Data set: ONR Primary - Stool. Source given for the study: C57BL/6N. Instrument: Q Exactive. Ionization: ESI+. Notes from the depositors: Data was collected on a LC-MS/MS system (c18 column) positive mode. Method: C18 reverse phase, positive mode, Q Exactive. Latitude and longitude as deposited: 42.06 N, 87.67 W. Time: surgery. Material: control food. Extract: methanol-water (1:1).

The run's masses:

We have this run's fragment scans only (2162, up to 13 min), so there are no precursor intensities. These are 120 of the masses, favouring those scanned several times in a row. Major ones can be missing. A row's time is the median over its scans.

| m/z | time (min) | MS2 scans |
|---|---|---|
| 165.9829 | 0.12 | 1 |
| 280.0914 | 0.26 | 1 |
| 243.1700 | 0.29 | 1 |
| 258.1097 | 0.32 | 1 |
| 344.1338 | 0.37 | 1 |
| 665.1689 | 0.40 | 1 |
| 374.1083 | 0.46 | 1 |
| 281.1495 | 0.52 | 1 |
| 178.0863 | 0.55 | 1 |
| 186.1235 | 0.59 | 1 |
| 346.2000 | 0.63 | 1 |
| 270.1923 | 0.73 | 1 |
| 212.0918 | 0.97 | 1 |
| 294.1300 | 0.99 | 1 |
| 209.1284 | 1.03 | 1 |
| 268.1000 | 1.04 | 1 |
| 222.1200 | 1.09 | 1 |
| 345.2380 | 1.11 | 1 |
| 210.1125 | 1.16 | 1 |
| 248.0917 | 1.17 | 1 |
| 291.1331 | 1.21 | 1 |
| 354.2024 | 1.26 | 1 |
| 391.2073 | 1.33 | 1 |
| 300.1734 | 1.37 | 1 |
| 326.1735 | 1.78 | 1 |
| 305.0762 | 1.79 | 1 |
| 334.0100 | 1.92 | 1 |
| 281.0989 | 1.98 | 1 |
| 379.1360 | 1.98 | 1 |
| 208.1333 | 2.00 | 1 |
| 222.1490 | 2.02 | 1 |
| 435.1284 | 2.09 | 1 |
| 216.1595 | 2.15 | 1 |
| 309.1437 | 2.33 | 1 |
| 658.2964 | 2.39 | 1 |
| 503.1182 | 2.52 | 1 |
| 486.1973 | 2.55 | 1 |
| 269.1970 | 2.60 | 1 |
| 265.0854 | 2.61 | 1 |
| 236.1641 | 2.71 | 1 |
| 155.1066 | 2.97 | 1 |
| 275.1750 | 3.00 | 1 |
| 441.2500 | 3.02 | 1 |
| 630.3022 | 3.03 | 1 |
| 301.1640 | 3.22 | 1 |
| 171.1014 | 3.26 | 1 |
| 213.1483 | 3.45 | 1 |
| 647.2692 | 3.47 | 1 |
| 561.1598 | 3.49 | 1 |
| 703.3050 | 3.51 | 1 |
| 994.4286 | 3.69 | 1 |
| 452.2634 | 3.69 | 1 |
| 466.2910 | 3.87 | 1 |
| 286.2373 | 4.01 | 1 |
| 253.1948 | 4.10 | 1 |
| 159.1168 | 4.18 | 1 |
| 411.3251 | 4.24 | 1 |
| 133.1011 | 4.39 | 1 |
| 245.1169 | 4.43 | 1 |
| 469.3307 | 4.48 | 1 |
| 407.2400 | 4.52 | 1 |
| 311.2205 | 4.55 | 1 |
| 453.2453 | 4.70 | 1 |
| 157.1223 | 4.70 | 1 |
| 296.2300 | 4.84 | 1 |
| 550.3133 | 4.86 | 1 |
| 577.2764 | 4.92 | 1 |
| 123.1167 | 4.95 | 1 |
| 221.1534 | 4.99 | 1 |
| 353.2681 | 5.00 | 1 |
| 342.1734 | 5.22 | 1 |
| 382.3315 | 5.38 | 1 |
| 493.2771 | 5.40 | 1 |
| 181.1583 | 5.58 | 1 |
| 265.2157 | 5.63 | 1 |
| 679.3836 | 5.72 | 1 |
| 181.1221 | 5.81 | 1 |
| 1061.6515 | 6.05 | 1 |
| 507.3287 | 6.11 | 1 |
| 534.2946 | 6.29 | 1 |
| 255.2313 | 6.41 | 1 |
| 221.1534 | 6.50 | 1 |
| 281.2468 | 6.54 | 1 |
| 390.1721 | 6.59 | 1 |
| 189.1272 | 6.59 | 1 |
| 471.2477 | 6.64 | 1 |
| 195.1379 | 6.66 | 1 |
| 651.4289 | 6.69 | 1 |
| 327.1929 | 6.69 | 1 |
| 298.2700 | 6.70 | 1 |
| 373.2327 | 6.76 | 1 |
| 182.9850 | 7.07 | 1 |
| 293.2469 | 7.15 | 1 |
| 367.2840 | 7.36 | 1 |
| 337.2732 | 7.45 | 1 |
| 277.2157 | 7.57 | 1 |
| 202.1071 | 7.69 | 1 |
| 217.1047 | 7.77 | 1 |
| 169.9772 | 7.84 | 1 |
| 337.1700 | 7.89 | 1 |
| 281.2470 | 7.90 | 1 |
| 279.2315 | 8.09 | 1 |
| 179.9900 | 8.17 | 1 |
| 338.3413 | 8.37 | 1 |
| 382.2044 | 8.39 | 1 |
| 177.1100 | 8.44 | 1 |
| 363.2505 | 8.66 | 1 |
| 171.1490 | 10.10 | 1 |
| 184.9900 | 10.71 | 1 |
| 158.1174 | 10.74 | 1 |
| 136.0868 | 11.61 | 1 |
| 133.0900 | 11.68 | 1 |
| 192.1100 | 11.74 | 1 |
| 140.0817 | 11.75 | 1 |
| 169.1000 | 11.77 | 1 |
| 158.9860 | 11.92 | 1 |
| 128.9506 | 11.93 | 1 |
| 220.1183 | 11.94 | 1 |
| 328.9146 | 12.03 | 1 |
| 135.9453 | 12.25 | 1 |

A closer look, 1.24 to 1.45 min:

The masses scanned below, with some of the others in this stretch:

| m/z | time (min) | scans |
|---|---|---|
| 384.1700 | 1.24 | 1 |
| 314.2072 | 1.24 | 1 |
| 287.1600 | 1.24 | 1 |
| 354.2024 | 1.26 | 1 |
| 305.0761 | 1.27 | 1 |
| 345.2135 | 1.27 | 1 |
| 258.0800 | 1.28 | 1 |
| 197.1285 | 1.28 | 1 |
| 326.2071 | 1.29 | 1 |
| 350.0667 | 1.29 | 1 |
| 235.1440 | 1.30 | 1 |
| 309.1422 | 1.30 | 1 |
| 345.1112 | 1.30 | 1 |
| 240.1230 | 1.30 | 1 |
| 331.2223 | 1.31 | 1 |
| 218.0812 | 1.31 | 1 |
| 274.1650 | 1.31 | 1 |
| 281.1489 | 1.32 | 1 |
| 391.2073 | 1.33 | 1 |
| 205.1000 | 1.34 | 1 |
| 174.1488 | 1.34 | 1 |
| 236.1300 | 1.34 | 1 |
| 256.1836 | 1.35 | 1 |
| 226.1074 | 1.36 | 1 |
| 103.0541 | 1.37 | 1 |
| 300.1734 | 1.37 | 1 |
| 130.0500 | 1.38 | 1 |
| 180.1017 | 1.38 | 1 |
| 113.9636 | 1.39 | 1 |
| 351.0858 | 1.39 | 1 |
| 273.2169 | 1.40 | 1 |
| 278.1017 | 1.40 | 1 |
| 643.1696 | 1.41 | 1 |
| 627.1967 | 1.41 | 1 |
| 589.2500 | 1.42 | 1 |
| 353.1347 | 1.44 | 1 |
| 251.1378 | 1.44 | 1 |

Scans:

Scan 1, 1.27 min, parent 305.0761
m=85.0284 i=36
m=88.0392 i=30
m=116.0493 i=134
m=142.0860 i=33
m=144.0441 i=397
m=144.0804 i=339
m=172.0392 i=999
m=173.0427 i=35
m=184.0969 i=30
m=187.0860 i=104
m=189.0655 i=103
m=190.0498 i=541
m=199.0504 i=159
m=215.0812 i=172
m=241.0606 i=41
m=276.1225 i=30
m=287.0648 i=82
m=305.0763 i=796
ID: [M+H]+ of C14H12N2O6; a weak lead is 2-(2-oxo-1,2-dihydroquinoline-4-carboxamido)succinic acid, O=C(O)CC(NC(=O)c1cc(O)nc2ccccc12)C(=O)O or something close to it. Likely class: Carboxylic acids and derivatives.
Possible structures for C14H12N2O6 [M+H]+ (probability): 2-(2-oxo-1,2-dihydroquinoline-4-carboxamido)succinic acid, O=C(O)CC(NC(=O)c1cc(O)nc2ccccc12)C(=O)O 30% | other 70%
Fragment ions: 116.0493 C8H6N+ | 144.0441 C9H6NO+ | 144.0804 C10H10N+ | 172.0392 C10H6NO2+ | 187.0860 C11H11N2O+ | 189.0655 C10H9N2O2+ | 190.0498 C10H8NO3+ | 199.0504 C11H7N2O2+ | 215.0812 C12H11N2O2+ loss of C2H2O4 | 241.0606 C13H9N2O3+ loss of CH2O2 + H2O | 305.0763 C14H13N2O6+ (precursor)

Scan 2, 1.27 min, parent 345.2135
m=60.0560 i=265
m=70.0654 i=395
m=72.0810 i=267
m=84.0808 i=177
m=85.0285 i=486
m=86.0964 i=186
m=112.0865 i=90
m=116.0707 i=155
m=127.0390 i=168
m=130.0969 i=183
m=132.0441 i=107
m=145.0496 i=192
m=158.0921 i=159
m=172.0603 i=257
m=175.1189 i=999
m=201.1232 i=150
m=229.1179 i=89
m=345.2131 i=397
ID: Tentative composition C15H29N4O5+.
Possible structures for C15H28N4O5 [M+H]+ (probability): N=C(N)NCCCC(NC(=O)CCCCCCCC(=O)O)C(=O)O (in silico) 14% | other 86%
Fragment ions: 70.0654 C4H8N+ | 72.0810 C4H10N+ | 84.0808 C5H10N+ | 85.0285 C4H5O2+ | 86.0964 C5H12N+ | 112.0865 C5H10N3+ | 116.0707 C5H10NO2+ | 127.0390 C6H7O3+ | 130.0969 C5H12N3O+ | 132.0441 C8H6NO+ | 145.0496 C6H9O4+ | 158.0921 C6H12N3O2+ | 172.0603 C7H10NO4+ | 175.1189 C6H15N4O2+ | 201.1232 C9H17N2O3+ | 229.1179 C10H17N2O4+ | 345.2131 C15H29N4O5+ (precursor)

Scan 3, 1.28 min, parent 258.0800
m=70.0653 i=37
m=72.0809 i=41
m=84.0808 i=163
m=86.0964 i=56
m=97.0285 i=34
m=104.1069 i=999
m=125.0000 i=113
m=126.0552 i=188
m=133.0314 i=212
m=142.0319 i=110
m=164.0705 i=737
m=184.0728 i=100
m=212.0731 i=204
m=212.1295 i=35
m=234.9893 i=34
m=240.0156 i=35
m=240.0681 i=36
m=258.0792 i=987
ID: C11H16NO4S+; most likely C11H15NO4S as [M+H]+. No structure assigned. Likely class: Carboxylic acids and derivatives.
Possible structures for C11H15NO4S [M+H]+ (probability): CSCCC(C(=O)O)n1c(C)cc(O)cc1=O 28% | CSCCC(C(=O)O)n1ccc(=O)c(O)c1C 8% | other 64%
Fragment ions: 72.0809 C4H10N+ | 84.0808 C5H10N+ | 86.0964 C5H12N+ | 126.0552 C6H8NO2+ | 133.0314 C5H9O2S+ | 142.0319 C6H8NOS+ | 164.0705 C9H10NO2+ loss of C2H6O2S | 212.0731 C10H14NO2S+ loss of CH2O2 | 258.0792 C11H16NO4S+ (precursor)

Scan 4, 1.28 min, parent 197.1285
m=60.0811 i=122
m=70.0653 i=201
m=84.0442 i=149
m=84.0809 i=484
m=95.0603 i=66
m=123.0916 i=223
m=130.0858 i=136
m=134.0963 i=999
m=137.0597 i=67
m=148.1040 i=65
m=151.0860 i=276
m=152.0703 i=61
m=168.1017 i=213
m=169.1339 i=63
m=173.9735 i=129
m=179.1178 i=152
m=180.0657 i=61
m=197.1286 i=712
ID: The ion is C10H17N2O2+.
Fragment ions: 60.0811 C3H10N+ | 70.0653 C4H8N+ | 84.0442 C4H6NO+ | 84.0809 C5H10N+ | 95.0603 C5H7N2+ | 123.0916 C7H11N2+ loss of C3H6O2 | 130.0858 C6H12NO2+ loss of C4H5N | 134.0963 C9H12N+ loss of CH5NO2 | 137.0597 C8H9O2+ loss of C2H8N2 | 151.0860 C8H11N2O+ loss of C2H6O | 152.0703 C8H10NO2+ loss of C2H7N | 168.1017 C9H14NO2+ loss of CH3N | 169.1339 C9H17N2O+ loss of CO | 179.1178 C10H15N2O+ loss of H2O | 197.1286 C10H17N2O2+ (precursor)

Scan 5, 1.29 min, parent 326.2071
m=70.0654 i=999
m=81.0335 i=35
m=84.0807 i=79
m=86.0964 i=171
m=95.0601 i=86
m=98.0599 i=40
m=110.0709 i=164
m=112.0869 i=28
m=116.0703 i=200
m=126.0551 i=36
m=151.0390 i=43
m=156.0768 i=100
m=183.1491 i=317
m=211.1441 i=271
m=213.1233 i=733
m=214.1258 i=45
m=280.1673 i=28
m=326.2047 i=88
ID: [M+H]+ of C16H27N3O4; a weak lead is Ile-Pro-Pro, CCC(C)C(N)C(=O)N1CCCC1C(=O)N1CCCC1C(=O)O or something close to it. Likely class: Polypeptides.
Fragment ions: 70.0654 C4H8N+ | 84.0807 C5H10N+ | 86.0964 C5H12N+ | 95.0601 C5H7N2+ | 98.0599 C5H8NO+ | 110.0709 C5H8N3+ | 116.0703 C5H10NO2+ | 151.0390 C8H7O3+ | 156.0768 C6H10N3O2+ | 183.1491 C10H19N2O+ | 211.1441 C11H19N2O2+ | 213.1233 C10H17N2O3+ | 326.2047 C16H28N3O4+ (precursor)

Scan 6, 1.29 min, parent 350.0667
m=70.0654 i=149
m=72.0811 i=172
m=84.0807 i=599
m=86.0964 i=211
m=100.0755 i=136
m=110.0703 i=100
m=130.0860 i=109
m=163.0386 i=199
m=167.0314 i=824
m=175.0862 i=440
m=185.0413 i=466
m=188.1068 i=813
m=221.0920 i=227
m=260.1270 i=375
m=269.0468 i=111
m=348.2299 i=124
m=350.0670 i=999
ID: Low-mass fragments fit 130.0860 C6H12NO2+, 100.0755 C5H10NO+, 86.0964 C5H12N+, 84.0807 C5H10N+, 72.0811 C4H10N+, 70.0654 C4H8N+. Ranked ion formulas (unconfirmed): C14H17NNaO6S+, score 0.14. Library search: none.

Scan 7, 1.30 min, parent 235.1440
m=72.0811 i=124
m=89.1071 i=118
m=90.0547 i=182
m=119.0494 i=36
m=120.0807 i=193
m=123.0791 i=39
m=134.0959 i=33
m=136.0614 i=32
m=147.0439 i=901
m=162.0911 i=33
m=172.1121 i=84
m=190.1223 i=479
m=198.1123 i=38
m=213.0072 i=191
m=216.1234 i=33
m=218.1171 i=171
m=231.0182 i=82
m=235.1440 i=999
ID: [M+H]+ of C13H18N2O2; a weak lead is Coumaroyl putrescin, NCCCCNC(=O)C=Cc1ccc(O)cc1 or something close to it. Likely class: Cinnamic acids and derivatives.
Possible structures for C13H18N2O2 [M+H]+ (probability): Coumaroyl putrescin, NCCCCNC(=O)C=Cc1ccc(O)cc1 29% | other 71%
Fragment ions: 72.0811 C4H10N+ | 89.1071 C4H13N2+ | 90.0547 C3H8NO2+ | 119.0494 C8H7O+ | 120.0807 C8H10N+ | 147.0439 C9H7O2+ loss of C4H12N2 | 172.1121 C12H14N+ loss of CH5NO2 | 190.1223 C12H16NO+ loss of CH3NO | 218.1171 C13H16NO2+ loss of NH3 | 235.1440 C13H19N2O2+ (precursor)

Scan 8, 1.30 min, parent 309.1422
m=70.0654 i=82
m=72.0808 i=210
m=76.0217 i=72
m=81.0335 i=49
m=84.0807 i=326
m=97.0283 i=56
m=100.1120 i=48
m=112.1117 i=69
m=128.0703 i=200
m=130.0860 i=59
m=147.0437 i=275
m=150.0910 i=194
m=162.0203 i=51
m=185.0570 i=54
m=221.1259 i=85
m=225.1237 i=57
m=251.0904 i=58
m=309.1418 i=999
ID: Tentative composition C13H22N2NaO5+. Another ion of the same compound would help confirm this.
Fragment ions: 70.0654 C4H8N+ | 72.0808 C4H10N+ | 81.0335 C5H5O+ | 84.0807 C5H10N+ | 97.0283 C5H5O2+ | 100.1120 C6H14N+ | 112.1117 C7H14N+ | 128.0703 C6H10NO2+ | 130.0860 C6H12NO2+ | 147.0437 C9H7O2+ | 150.0910 C9H12NO+ | 221.1259 C10H18N2NaO2+ loss of C3H4O3 | 225.1237 C11H17N2O3+ loss of C2H5NaO2 | 309.1418 C13H22N2NaO5+ (precursor)

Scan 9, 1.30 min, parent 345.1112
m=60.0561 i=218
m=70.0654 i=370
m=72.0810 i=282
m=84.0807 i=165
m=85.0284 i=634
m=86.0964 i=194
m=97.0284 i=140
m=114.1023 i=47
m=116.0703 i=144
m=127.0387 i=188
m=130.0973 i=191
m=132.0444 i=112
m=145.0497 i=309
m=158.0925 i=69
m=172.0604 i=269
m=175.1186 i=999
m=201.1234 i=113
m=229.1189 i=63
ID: Low-mass fragments fit 172.0604 C7H10NO4+, 145.0497 C6H9O4+, 130.0973 C5H12N3O+, 127.0387 C6H7O3+, 116.0703 C5H10NO2+, 97.0284 C5H5O2+, 86.0964 C5H12N+, 85.0284 C4H5O2+, 84.0807 C5H10N+, 72.0810 C4H10N+, 70.0654 C4H8N+. No formula scored well. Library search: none.

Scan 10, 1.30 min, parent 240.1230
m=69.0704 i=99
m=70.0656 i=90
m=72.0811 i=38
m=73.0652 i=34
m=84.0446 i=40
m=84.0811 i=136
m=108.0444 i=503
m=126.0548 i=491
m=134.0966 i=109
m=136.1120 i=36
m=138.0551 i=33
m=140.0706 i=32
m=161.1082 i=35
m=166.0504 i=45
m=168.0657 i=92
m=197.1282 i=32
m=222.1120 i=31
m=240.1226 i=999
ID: C12H18NO4+; most likely C12H17NO4 as [M+H]+. No structure assigned.
Fragment ions: 69.0704 C5H9+ | 70.0656 C4H8N+ | 72.0811 C4H10N+ | 73.0652 C4H9O+ | 84.0446 C4H6NO+ | 84.0811 C5H10N+ | 108.0444 C6H6NO+ | 126.0548 C6H8NO2+ | 134.0966 C9H12N+ | 136.1120 C9H14N+ | 138.0551 C7H8NO2+ | 140.0706 C7H10NO2+ | 166.0504 C8H8NO3+ loss of C4H10O | 168.0657 C8H10NO3+ loss of C4H8O | 222.1120 C12H16NO3+ loss of H2O | 240.1226 C12H18NO4+ (precursor)

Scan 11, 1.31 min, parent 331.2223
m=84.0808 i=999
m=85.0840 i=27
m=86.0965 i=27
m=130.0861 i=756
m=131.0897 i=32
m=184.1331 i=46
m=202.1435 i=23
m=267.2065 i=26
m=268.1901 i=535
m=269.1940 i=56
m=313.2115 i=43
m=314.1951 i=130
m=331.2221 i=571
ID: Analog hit: Lys-C8:0 | CCCCCCCC(=O)NC(CCCCN)C(=O)O | [M+H]+ | delta +58.0055 | +C2H2O2. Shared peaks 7, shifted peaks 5. So [M+H]+ of C16H30N2O5. The formula is firmer than the structure.
Fragment ions: 84.0808 C5H10N+ | 86.0965 C5H12N+ | 130.0861 C6H12NO2+ | 184.1331 C10H18NO2+ | 202.1435 C10H20NO3+ | 268.1901 C15H26NO3+ loss of CH5NO2 | 313.2115 C16H29N2O4+ loss of H2O | 314.1951 C16H28NO5+ loss of NH3 | 331.2221 C16H31N2O5+ (precursor)

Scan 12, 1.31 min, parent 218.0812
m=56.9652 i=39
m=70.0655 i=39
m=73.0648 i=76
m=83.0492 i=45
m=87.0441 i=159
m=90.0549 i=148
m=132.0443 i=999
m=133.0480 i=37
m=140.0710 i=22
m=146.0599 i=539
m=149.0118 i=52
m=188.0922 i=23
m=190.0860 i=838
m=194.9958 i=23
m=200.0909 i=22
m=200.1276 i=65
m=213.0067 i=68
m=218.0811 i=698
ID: Level 4: C12H11NO3 | [M+H]+.
Fragment ions: 83.0492 C5H7O+ | 87.0441 C4H7O2+ | 132.0443 C8H6NO+ loss of C4H6O2 | 146.0599 C9H8NO+ loss of C3H4O2 | 190.0860 C11H12NO2+ loss of CO | 218.0811 C12H12NO3+ (precursor)

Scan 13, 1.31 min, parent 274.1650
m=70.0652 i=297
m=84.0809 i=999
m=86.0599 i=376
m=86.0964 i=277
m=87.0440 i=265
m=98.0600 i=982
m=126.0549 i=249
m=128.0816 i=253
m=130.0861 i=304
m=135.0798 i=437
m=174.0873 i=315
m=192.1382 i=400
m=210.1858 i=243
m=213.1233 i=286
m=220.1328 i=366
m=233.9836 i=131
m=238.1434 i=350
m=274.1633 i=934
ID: C13H24NO5+; most likely C13H23NO5 as [M+H]+. No structure assigned. Likely class: Carboxylic acids and derivatives. A better scan would help confirm this.
Fragment ions: 70.0652 C4H8N+ | 84.0809 C5H10N+ | 86.0599 C4H8NO+ | 86.0964 C5H12N+ | 87.0440 C4H7O2+ | 98.0600 C5H8NO+ | 126.0549 C6H8NO2+ | 130.0861 C6H12NO2+ | 135.0798 C9H11O+ | 192.1382 C12H18NO+ | 220.1328 C13H18NO2+ loss of 3 H2O | 238.1434 C13H20NO3+ loss of 2 H2O | 274.1633 C13H24NO5+ (precursor)

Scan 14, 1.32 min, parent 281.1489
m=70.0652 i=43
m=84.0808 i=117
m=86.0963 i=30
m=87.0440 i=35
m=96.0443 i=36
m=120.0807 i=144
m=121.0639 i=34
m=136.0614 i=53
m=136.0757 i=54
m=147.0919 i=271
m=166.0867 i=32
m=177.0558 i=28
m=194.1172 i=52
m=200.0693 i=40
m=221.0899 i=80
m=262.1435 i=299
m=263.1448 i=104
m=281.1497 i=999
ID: The ion is C14H21N2O4+. A better scan would help confirm this.
Fragment ions: 70.0652 C4H8N+ | 84.0808 C5H10N+ | 86.0963 C5H12N+ | 87.0440 C4H7O2+ | 96.0443 C5H6NO+ | 120.0807 C8H10N+ | 121.0639 C8H9O+ | 136.0757 C8H10NO+ | 147.0919 C9H11N2+ | 166.0867 C9H12NO2+ | 194.1172 C11H16NO2+ loss of C3H5NO2 | 281.1497 C14H21N2O4+ (precursor)

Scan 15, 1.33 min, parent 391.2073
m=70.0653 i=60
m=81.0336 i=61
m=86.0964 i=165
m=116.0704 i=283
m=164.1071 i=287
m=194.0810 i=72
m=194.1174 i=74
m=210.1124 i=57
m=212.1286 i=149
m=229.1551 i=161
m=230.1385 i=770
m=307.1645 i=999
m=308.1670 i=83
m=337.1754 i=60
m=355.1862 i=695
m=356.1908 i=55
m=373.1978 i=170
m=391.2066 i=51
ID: C17H31N2O8+; most likely C17H30N2O8 as [M+H]+. No structure assigned. Likely class: Carboxylic acids and derivatives.
Possible structures for C17H30N2O8 [M+H]+ (probability): CC(C)CC(NCC(=O)C(O)C(O)C(O)CO)C(=O)N1CCCC1C(=O)O (in silico) 15% | other 85%
Fragment ions: 70.0653 C4H8N+ | 81.0336 C5H5O+ | 86.0964 C5H12N+ | 116.0704 C5H10NO2+ | 164.1071 C10H14NO+ | 194.0810 C10H12NO3+ | 194.1174 C11H16NO2+ | 210.1124 C11H16NO3+ | 212.1286 C11H18NO3+ | 229.1551 C11H21N2O3+ | 230.1385 C11H20NO4+ | 307.1645 C16H23N2O4+ | 337.1754 C17H25N2O5+ loss of 3 H2O | 355.1862 C17H27N2O6+ loss of 2 H2O | 373.1978 C17H29N2O7+ loss of H2O | 391.2066 C17H31N2O8+ (precursor)

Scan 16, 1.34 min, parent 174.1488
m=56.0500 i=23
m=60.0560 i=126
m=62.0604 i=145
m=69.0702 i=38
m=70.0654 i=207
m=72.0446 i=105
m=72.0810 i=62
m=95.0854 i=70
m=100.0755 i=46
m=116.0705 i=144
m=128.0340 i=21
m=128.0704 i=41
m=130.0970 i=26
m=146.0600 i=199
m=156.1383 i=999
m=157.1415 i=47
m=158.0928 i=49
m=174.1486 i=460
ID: C9H20NO2+; most likely C9H19NO2 as [M+H]+. No structure assigned.
Fragment ions: 62.0604 C2H8NO+ | 70.0654 C4H8N+ | 72.0446 C3H6NO+ | 72.0810 C4H10N+ | 95.0854 C7H11+ | 100.0755 C5H10NO+ loss of C4H10O | 116.0705 C5H10NO2+ loss of C4H10 | 156.1383 C9H18NO+ loss of H2O | 174.1486 C9H20NO2+ (precursor)

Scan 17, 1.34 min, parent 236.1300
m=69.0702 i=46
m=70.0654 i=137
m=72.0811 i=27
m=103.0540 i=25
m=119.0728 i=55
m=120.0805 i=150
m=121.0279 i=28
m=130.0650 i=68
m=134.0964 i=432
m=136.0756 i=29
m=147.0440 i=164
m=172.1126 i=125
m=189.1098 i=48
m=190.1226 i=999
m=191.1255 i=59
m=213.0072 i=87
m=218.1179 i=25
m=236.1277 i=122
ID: Low-mass fragments fit 172.1126 C12H14N+, 134.0964 C9H12N+, 70.0654 C4H8N+. No formula scored well. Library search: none.

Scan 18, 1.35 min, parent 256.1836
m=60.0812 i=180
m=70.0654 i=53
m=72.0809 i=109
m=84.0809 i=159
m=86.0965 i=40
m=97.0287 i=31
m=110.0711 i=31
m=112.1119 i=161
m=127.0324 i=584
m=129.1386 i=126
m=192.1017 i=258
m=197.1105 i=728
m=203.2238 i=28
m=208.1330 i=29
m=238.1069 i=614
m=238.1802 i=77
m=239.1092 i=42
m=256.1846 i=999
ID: Precursor loses C3H9N to 197.1105. Low-mass fragments fit 129.1386 C7H17N2+, 112.1119 C7H14N+, 86.0965 C5H12N+, 84.0809 C5H10N+, 72.0809 C4H10N+, 70.0654 C4H8N+, 60.0812 C3H10N+. No formula scored well. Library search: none.

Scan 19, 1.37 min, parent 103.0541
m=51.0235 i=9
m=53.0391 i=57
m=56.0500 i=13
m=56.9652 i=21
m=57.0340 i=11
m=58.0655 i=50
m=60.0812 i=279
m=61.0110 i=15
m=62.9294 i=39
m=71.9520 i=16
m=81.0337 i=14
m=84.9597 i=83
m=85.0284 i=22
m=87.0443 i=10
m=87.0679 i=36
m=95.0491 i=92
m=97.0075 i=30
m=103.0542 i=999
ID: The ion is C8H7+.

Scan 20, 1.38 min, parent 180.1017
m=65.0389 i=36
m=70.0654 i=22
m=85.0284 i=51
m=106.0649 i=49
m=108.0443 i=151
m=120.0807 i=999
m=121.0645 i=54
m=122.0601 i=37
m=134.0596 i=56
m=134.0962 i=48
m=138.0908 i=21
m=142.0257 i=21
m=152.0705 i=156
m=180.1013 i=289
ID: The ion is C10H14NO2+.
Fragment ions: 85.0284 C4H5O2+ loss of C6H9N | 106.0649 C7H8N+ loss of C3H6O2 | 108.0443 C6H6NO+ loss of C4H8O | 120.0807 C8H10N+ loss of C2H4O2 | 121.0645 C8H9O+ loss of C2H5NO | 134.0596 C8H8NO+ loss of C2H6O | 134.0962 C9H12N+ loss of CH2O2 | 152.0705 C8H10NO2+ loss of C2H4 | 180.1013 C10H14NO2+ (precursor)

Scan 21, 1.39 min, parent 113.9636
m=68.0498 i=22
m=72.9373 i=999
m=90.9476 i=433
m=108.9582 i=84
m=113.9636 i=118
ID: Reads as iron adduct ion (FeC2H4NO+).

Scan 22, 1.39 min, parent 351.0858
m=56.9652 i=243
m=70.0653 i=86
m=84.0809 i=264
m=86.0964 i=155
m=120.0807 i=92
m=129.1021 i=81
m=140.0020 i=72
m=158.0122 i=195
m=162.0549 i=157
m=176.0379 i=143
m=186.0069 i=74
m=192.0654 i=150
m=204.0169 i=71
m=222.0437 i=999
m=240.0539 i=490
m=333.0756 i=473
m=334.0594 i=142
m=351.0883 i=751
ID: Precursor loses NH3 to 334.0594, H2O to 333.0756, C5H7NO3 to 222.0437. Low-mass fragments fit 129.1021 C6H13N2O+, 120.0807 C8H10N+, 86.0964 C5H12N+, 84.0809 C5H10N+, 70.0653 C4H8N+. Ranked ion formulas (unconfirmed): C12H19N2O8S+, score 0.30. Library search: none.

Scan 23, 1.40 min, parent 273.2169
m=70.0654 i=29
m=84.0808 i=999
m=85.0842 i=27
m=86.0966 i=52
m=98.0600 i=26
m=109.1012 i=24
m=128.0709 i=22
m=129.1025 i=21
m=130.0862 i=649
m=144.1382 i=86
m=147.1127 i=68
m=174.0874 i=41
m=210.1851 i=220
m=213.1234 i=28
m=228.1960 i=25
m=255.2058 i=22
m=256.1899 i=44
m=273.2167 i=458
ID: C14H29N2O3+; most likely C14H28N2O3 as [M+H]+. No structure assigned. Likely class: Carboxylic acids and derivatives.
Fragment ions: 84.0808 C5H10N+ | 86.0966 C5H12N+ | 130.0862 C6H12NO2+ | 144.1382 C8H18NO+ | 147.1127 C6H15N2O2+ | 210.1851 C13H24NO+ loss of CH5NO2 | 256.1899 C14H26NO3+ loss of NH3 | 273.2167 C14H29N2O3+ (precursor)

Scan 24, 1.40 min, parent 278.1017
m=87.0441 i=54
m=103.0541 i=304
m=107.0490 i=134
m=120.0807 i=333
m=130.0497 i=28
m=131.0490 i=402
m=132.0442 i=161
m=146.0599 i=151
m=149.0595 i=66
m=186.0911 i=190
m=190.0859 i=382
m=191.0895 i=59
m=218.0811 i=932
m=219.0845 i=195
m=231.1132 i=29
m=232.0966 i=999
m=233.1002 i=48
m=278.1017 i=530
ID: The ion is C14H16NO5+. Likely class: Carboxylic acids and derivatives.
Fragment ions: 87.0441 C4H7O2+ | 103.0541 C8H7+ | 107.0490 C7H7O+ | 120.0807 C8H10N+ | 131.0490 C9H7O+ | 132.0442 C8H6NO+ | 146.0599 C9H8NO+ | 149.0595 C9H9O2+ | 186.0911 C12H12NO+ loss of C2H4O4 | 190.0859 C11H12NO2+ loss of C3H4O3 | 218.0811 C12H12NO3+ loss of C2H4O2 | 232.0966 C13H14NO3+ loss of CH2O2 | 278.1017 C14H16NO5+ (precursor)

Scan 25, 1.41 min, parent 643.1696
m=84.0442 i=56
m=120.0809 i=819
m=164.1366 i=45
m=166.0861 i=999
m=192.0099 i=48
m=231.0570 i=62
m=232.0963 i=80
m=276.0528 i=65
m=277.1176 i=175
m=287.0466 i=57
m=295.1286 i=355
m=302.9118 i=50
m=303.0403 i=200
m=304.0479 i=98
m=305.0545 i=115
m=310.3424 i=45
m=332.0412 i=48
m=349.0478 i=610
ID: Low-mass fragments fit 120.0809 C8H10N+, 84.0442 C4H6NO+. No formula scored well. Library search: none.

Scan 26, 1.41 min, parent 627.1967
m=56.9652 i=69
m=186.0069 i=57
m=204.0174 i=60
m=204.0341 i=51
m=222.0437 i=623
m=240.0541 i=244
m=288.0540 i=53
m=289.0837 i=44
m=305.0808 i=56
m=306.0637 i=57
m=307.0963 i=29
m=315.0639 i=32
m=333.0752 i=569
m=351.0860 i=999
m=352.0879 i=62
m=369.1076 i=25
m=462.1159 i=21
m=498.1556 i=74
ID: Formula only (level 4): C32H32F2N2O7S, [M+H]+.
Fragment ions: 186.0069 C3H8NO6S+ | 204.0174 C3H10NO7S+ | 204.0341 C4H11FNO5S+ | 222.0437 C7H12NO5S+ | 240.0541 C7H14NO6S+ | 306.0637 C11H16NO7S+

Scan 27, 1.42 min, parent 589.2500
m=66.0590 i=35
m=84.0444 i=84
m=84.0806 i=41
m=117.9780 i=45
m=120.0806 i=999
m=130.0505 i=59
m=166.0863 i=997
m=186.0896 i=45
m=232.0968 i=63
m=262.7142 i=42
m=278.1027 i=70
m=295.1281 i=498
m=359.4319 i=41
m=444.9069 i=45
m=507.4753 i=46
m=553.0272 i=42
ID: The ion is C28H37N4O10+. Likely class: Carboxylic acids and derivatives.
Fragment ions: 84.0444 C4H6NO+ | 84.0806 C5H10N+ | 117.9780 C2NO5+ | 120.0806 C8H10N+ | 130.0505 C5H8NO3+ | 166.0863 C9H12NO2+ | 232.0968 C13H14NO3+ | 278.1027 C14H16NO5+ | 295.1281 C14H19N2O5+

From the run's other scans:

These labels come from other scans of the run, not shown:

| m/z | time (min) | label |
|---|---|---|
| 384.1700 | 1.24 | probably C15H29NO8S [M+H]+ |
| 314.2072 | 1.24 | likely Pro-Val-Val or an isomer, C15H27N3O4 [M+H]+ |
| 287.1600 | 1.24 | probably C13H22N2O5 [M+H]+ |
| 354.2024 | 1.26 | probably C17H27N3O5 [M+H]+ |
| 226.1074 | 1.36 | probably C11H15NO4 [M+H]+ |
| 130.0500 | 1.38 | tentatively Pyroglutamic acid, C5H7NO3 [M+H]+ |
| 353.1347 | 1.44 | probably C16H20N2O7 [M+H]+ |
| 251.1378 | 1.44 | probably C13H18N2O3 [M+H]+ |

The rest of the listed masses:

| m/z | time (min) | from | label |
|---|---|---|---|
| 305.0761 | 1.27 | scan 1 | tentatively 2-(2-oxo-1,2-dihydroquinoline-4-carboxamido)succinic acid or an isomer, C14H12N2O6 [M+H]+ |
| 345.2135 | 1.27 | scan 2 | tentatively C15H29N4O5+ |
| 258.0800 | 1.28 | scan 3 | probably C11H15NO4S [M+H]+ |
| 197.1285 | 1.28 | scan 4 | C10H17N2O2+ |
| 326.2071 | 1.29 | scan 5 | tentatively Ile-Pro-Pro or an isomer, C16H27N3O4 [M+H]+ |
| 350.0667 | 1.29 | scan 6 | not assigned |
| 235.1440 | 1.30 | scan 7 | tentatively Coumaroyl putrescin or an isomer, C13H18N2O2 [M+H]+ |
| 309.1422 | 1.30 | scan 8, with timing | probably [M+Na]+ of the molecule that gives 287.1600 (C13H22N2O5) |
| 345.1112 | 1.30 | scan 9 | not assigned |
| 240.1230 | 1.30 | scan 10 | probably C12H17NO4 [M+H]+ |
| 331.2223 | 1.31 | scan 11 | probably C16H30N2O5 [M+H]+ |
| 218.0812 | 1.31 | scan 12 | probably C12H11NO3 [M+H]+ |
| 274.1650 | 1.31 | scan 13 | probably C13H23NO5 [M+H]+ |
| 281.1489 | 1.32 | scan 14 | probably C14H21N2O4+ |
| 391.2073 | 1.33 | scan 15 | probably C17H30N2O8 [M+H]+ |
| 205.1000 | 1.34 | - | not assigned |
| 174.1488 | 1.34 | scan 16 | probably C9H19NO2 [M+H]+ |
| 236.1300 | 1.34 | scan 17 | not assigned |
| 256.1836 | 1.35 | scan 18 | not assigned |
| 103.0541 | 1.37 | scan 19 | probably C8H7+ |
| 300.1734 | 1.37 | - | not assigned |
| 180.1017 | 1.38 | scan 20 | C10H14NO2+ |
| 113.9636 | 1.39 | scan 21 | probably an iron adduct ion |
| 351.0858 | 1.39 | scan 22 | not assigned |
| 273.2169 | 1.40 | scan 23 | probably C14H28N2O3 [M+H]+ |
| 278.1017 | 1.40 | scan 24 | C14H16NO5+ |
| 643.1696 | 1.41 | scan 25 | not assigned |
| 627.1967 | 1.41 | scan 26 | probably C32H32F2N2O7S [M+H]+ |
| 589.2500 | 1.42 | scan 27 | C28H37N4O10+ |

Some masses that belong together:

- At 1.24 min, 2 masses probably come from one molecule, C13H22N2O5: 287.1600 [M+H]+ and 309.1422 [M+Na]+.